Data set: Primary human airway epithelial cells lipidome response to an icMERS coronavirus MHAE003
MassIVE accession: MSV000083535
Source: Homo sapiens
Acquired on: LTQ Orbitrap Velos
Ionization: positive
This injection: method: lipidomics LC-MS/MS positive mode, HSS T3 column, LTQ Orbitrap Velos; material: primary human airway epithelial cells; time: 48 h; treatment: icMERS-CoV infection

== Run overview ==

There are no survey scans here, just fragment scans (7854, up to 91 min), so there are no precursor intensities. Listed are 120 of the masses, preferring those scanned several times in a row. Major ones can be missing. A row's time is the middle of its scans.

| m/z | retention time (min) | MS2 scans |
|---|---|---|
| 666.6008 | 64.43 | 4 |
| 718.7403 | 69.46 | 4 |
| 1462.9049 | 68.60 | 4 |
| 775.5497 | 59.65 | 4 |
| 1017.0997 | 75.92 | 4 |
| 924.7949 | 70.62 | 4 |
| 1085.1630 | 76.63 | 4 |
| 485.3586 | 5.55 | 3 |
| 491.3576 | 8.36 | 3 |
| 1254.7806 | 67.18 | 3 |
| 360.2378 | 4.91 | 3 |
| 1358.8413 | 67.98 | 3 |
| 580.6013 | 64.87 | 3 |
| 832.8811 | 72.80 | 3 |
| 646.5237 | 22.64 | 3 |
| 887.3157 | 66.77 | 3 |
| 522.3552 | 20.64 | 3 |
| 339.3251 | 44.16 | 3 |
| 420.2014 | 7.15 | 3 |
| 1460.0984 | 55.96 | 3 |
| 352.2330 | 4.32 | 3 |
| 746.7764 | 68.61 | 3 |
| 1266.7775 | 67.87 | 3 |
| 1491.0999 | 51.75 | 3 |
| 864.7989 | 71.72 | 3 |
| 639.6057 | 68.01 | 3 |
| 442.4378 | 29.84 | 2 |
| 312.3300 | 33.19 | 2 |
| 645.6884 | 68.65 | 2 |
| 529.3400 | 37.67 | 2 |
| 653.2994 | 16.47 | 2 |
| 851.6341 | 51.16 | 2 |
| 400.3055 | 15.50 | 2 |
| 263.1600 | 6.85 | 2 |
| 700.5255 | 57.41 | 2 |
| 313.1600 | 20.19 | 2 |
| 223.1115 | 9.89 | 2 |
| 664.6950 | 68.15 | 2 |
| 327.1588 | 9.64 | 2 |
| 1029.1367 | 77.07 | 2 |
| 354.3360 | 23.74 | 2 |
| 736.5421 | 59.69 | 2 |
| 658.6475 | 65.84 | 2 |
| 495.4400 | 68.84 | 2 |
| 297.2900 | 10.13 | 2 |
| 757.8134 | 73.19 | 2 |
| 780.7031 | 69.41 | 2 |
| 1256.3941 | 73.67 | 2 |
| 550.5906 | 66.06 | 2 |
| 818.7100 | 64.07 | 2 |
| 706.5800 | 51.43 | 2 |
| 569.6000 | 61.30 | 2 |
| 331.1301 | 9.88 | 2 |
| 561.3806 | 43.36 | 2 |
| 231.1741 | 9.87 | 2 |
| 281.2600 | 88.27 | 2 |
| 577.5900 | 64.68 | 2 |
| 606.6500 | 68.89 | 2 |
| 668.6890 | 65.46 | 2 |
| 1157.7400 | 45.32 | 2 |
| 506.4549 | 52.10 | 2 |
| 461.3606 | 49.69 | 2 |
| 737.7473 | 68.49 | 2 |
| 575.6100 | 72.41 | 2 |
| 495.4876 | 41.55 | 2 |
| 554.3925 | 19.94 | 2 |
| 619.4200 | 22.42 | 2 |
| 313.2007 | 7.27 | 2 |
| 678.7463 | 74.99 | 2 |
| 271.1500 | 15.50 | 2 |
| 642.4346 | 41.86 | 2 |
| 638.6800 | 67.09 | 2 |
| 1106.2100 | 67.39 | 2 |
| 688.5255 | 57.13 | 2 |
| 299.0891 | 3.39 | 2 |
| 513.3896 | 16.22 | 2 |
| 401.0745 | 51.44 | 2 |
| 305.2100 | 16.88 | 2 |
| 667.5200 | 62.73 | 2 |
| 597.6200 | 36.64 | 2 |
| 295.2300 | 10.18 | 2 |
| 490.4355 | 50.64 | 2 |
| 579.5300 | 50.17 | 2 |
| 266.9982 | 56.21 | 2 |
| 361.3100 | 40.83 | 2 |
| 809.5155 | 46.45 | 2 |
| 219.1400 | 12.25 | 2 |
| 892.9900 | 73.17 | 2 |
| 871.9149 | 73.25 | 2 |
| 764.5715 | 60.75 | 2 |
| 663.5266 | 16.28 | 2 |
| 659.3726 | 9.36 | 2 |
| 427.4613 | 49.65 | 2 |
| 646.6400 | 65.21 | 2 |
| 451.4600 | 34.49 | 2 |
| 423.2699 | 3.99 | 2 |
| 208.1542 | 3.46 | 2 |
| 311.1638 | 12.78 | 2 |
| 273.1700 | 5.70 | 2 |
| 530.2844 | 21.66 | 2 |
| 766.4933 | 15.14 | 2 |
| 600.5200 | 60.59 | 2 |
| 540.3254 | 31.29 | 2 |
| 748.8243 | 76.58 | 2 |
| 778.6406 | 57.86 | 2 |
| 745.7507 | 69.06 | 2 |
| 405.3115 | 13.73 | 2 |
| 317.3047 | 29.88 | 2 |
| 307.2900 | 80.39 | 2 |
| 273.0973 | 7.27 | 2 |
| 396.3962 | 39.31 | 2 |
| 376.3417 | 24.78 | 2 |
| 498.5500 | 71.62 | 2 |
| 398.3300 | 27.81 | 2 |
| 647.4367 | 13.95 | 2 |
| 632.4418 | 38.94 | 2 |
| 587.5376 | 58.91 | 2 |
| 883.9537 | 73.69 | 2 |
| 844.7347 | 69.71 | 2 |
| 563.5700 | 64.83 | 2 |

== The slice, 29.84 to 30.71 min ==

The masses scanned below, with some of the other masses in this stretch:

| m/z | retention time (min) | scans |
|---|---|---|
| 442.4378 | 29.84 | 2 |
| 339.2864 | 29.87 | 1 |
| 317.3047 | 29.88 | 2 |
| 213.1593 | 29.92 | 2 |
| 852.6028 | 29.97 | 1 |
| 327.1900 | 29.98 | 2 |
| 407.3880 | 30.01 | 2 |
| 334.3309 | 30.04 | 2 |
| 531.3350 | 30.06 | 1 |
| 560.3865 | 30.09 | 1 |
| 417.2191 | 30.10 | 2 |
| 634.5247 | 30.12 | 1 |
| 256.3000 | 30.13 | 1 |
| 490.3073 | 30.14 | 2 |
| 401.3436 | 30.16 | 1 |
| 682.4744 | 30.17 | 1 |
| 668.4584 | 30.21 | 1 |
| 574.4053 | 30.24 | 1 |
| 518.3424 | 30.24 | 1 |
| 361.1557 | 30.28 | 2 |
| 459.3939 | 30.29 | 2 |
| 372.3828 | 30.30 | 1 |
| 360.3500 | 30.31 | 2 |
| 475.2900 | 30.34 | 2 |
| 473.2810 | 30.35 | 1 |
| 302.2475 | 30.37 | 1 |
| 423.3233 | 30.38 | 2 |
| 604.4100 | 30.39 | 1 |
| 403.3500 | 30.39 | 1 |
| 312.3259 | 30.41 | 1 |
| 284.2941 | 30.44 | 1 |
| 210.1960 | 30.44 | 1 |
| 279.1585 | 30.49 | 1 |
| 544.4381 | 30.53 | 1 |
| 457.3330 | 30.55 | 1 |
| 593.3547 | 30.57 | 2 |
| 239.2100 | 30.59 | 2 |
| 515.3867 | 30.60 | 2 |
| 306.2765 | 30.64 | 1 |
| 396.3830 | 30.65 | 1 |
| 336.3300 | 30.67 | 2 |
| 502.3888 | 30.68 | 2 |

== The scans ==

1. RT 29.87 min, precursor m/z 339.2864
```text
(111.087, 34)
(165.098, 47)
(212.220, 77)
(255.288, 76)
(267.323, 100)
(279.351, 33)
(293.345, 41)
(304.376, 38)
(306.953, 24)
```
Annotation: Best ion formula, uncertain: C21H39O3+. This scan alone may not settle the call. Some main peaks are unassigned, so the spectrum may be mixed.

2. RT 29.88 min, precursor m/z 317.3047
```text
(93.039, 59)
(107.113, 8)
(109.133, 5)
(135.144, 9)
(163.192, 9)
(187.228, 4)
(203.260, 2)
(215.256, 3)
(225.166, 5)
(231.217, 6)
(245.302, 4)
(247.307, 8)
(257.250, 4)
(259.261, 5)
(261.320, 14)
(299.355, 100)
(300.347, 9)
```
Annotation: Best ion formula, uncertain: C19H41O3+. This scan alone may not settle the call. Some main peaks are unassigned, so the spectrum may be mixed.

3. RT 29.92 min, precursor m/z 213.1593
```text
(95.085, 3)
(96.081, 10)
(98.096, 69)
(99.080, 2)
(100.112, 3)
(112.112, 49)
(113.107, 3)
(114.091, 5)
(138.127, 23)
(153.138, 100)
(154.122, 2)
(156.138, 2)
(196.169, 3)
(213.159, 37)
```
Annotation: Likely formula C11H20N2O2 ([M+H]+, ion C11H21N2O2+). (p = 0.90).
Annotated peaks: m/z 96.081 C6H10N+; m/z 98.096 C6H12N+; m/z 112.112 C7H14N+; m/z 114.091 C6H12NO+; m/z 138.127 C9H16N+; m/z 153.138 C9H17N2+; m/z 213.159 C11H21N2O2+ (precursor)

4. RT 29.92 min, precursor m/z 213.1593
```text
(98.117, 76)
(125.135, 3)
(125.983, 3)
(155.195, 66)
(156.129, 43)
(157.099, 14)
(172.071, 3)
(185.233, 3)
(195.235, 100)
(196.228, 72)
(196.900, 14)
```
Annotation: Ion formula C11H21N2O2+; adduct and structure open. This scan alone may not settle the call. Some main peaks are unassigned, so the spectrum may be mixed.

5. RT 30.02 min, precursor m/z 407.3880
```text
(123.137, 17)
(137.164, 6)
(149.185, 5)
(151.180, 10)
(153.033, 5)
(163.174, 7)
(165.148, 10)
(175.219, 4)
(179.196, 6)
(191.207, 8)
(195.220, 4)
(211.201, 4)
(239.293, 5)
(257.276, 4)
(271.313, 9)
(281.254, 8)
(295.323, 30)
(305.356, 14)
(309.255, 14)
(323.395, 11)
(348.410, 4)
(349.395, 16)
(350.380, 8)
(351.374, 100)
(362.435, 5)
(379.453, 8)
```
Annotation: Best ion formula, uncertain: C27H51O2+. This scan alone may not settle the call. Some main peaks are unassigned, so the spectrum may be mixed.

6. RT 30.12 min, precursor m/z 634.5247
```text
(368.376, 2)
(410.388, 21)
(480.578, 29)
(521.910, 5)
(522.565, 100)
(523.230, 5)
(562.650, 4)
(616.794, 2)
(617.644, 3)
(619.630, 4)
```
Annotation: Reads as inorganic or metal-containing ion. (p = 0.80)

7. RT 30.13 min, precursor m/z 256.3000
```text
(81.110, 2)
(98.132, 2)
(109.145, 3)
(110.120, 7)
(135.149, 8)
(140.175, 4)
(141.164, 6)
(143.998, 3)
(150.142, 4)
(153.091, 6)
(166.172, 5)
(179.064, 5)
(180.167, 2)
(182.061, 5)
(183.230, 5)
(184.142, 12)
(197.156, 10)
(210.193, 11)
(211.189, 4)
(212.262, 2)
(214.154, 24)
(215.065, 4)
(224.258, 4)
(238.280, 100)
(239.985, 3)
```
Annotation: Best ion formula, uncertain: C17H38N+. This scan alone may not settle the call. Some main peaks are unassigned, so the spectrum may be mixed.

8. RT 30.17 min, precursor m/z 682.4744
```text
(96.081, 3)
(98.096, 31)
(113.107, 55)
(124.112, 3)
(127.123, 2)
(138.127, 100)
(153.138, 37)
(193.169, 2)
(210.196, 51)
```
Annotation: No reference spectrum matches. No formula scored well. Small ions: 153.138 C9H17N2+, 138.127 C9H16N+, 113.107 C6H13N2+, 98.096 C6H12N+.

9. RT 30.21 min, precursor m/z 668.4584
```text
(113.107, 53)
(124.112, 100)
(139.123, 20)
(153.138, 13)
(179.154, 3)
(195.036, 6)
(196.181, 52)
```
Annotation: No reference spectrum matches. Formula candidates: C34H62N5O8+ 0.10. Small ions: 153.138 C9H17N2+, 139.123 C8H15N2+, 124.112 C8H14N+, 113.107 C6H13N2+.

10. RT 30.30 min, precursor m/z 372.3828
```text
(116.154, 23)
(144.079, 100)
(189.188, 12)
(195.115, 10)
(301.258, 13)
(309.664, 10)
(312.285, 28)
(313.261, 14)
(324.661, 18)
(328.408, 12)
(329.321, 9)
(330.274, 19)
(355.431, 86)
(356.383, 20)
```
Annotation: Best ion formula, uncertain: C23H50NO2+. Some main peaks are unassigned, so the spectrum may be mixed.

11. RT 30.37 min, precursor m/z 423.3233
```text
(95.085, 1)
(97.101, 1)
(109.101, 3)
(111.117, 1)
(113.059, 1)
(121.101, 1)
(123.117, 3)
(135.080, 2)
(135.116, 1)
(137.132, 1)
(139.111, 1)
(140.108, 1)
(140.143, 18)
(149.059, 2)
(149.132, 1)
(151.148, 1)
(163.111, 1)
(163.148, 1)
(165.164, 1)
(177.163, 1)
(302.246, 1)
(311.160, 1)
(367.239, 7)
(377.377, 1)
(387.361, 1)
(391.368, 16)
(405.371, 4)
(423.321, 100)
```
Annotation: Best ion formula, uncertain: C27H44NaO2+. Another ion of the same compound would help confirm this.

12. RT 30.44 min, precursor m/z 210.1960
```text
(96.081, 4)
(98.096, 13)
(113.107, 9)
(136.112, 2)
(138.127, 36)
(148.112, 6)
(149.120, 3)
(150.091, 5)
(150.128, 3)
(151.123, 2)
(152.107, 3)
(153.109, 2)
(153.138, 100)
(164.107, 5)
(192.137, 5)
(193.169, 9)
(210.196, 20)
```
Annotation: Likely formula C12H23N3 ([M+H]+, ion C12H24N3+). (p = 0.85).
Annotated peaks: m/z 98.096 C6H12N+; m/z 113.107 C6H13N2+; m/z 138.127 C9H16N+; m/z 153.138 C9H17N2+; m/z 193.169 C12H21N2+; m/z 210.196 C12H24N3+ (precursor)

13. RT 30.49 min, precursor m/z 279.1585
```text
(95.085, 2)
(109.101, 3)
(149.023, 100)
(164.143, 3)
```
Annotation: C16H22O4, [M+H]+: Dibutyl phthalate or an isomer (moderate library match). CCCCOC(=O)c1ccccc1C(=O)OCCCC. Class: Benzenoids / Benzene and substituted derivatives.
Annotated peaks: m/z 95.085 C7H11+; m/z 109.101 C8H13+; m/z 149.023 C8H5O3+

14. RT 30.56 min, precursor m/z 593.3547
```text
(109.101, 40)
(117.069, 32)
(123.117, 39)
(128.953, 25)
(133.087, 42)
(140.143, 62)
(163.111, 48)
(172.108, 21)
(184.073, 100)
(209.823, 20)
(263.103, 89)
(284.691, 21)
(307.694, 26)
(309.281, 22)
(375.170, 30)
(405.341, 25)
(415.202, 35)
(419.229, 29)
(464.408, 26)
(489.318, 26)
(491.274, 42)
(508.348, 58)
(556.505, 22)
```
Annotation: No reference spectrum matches. No formula scored well. Small ions: 140.143 C9H18N+, 123.117 C9H15+, 117.069 C9H9+, 109.101 C8H13+.

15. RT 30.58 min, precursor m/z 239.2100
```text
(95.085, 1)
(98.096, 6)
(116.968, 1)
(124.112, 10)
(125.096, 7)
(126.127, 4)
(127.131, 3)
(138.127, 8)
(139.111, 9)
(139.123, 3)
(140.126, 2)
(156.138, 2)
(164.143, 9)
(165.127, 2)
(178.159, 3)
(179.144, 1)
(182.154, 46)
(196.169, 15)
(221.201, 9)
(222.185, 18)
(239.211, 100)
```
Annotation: Ion formula C14H27N2O+; adduct and structure open. (p = 0.95).
Annotated peaks: m/z 98.096 C6H12N+; m/z 124.112 C8H14N+; m/z 125.096 C8H13O+; m/z 126.127 C8H16N+; m/z 138.127 C9H16N+; m/z 139.111 C9H15O+; m/z 139.123 C8H15N2+; m/z 164.143 C11H18N+; m/z 178.159 C12H20N+; m/z 182.154 C11H20NO+; m/z 196.169 C12H22NO+; m/z 221.201 C14H25N2+; m/z 222.185 C14H24NO+; m/z 239.211 C14H27N2O+ (precursor)

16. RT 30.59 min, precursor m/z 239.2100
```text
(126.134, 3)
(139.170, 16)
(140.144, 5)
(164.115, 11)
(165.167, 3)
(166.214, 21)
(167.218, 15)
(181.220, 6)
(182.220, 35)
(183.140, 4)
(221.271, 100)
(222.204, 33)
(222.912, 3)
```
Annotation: Ion formula C14H27N2O+; adduct and structure open. This scan alone may not settle the call. Some main peaks are unassigned, so the spectrum may be mixed.

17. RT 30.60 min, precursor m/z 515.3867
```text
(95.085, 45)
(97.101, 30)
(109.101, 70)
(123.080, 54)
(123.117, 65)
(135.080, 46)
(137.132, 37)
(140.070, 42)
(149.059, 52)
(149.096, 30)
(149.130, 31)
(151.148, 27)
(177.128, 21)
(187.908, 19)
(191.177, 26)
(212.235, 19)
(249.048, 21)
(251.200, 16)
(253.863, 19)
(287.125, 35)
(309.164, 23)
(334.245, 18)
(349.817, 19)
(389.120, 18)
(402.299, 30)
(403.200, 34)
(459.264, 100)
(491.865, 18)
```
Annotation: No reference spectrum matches. No formula scored well. Small ions: 151.148 C11H19+, 137.132 C10H17+, 123.117 C9H15+, 123.080 C8H11O+, 109.101 C8H13+, 97.101 C7H13+, 95.085 C7H11+.

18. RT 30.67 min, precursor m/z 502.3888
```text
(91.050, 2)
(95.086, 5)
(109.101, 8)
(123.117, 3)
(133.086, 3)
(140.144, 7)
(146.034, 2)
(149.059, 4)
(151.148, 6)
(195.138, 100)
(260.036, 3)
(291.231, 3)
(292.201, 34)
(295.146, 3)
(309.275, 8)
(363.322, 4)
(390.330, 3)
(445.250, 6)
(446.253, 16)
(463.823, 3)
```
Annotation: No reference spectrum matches. Formula candidates: C31H52NO4+ 0.61. If C31H52NO4+: assigned ions: 195.138 C12H19O2+, 151.148 C11H19+, 109.101 C8H13+, 95.086 C7H11+.

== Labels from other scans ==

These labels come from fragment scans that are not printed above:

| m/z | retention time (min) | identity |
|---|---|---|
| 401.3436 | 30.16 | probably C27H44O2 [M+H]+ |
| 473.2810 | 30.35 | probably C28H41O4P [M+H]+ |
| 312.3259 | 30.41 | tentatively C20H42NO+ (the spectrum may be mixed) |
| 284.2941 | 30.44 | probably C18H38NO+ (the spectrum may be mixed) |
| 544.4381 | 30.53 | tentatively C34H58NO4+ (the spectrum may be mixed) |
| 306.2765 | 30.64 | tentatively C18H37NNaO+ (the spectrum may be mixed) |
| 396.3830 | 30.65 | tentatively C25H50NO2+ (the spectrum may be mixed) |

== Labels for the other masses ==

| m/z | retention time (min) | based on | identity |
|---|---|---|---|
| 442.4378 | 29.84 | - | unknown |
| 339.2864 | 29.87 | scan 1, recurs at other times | tentatively C21H39O3+ (the spectrum may be mixed) (perhaps background, or a peak's tail) |
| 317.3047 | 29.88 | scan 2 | tentatively C19H41O3+ (the spectrum may be mixed) |
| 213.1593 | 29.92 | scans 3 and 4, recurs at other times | probably C11H20N2O2 [M+H]+ (perhaps background, or a peak's tail) |
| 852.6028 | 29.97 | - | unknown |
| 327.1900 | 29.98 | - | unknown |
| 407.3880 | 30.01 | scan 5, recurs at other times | tentatively C27H51O2+ (the spectrum may be mixed) (perhaps background, or a peak's tail) |
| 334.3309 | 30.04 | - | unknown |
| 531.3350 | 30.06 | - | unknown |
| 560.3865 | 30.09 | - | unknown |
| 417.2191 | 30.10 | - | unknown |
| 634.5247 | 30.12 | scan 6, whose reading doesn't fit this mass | unknown |
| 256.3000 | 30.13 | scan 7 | tentatively C17H38N+ (the spectrum may be mixed) |
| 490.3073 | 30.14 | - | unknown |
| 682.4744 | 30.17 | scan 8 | unknown |
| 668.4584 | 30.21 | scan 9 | unknown |
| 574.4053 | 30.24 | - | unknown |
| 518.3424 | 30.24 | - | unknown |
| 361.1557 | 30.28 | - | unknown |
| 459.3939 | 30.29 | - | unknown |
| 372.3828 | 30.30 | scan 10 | tentatively C23H50NO2+ (the spectrum may be mixed) |
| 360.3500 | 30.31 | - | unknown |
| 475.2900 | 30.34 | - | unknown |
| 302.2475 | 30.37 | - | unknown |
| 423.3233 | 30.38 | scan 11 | tentatively C27H44NaO2+ |
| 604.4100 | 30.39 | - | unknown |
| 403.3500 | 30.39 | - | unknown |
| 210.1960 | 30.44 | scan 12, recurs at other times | probably C12H23N3 [M+H]+ (perhaps background, or a peak's tail) |
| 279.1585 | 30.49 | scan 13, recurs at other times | tentatively Dibutyl phthalate or an isomer, C16H22O4 [M+H]+, usually a lab contaminant (perhaps background, or a peak's tail) |
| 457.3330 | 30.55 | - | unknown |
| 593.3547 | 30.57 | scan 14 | unknown |
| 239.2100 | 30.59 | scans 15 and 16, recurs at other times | C14H27N2O+ (perhaps background, or a peak's tail) |
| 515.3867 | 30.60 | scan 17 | unknown |
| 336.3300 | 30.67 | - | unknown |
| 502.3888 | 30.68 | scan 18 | unknown |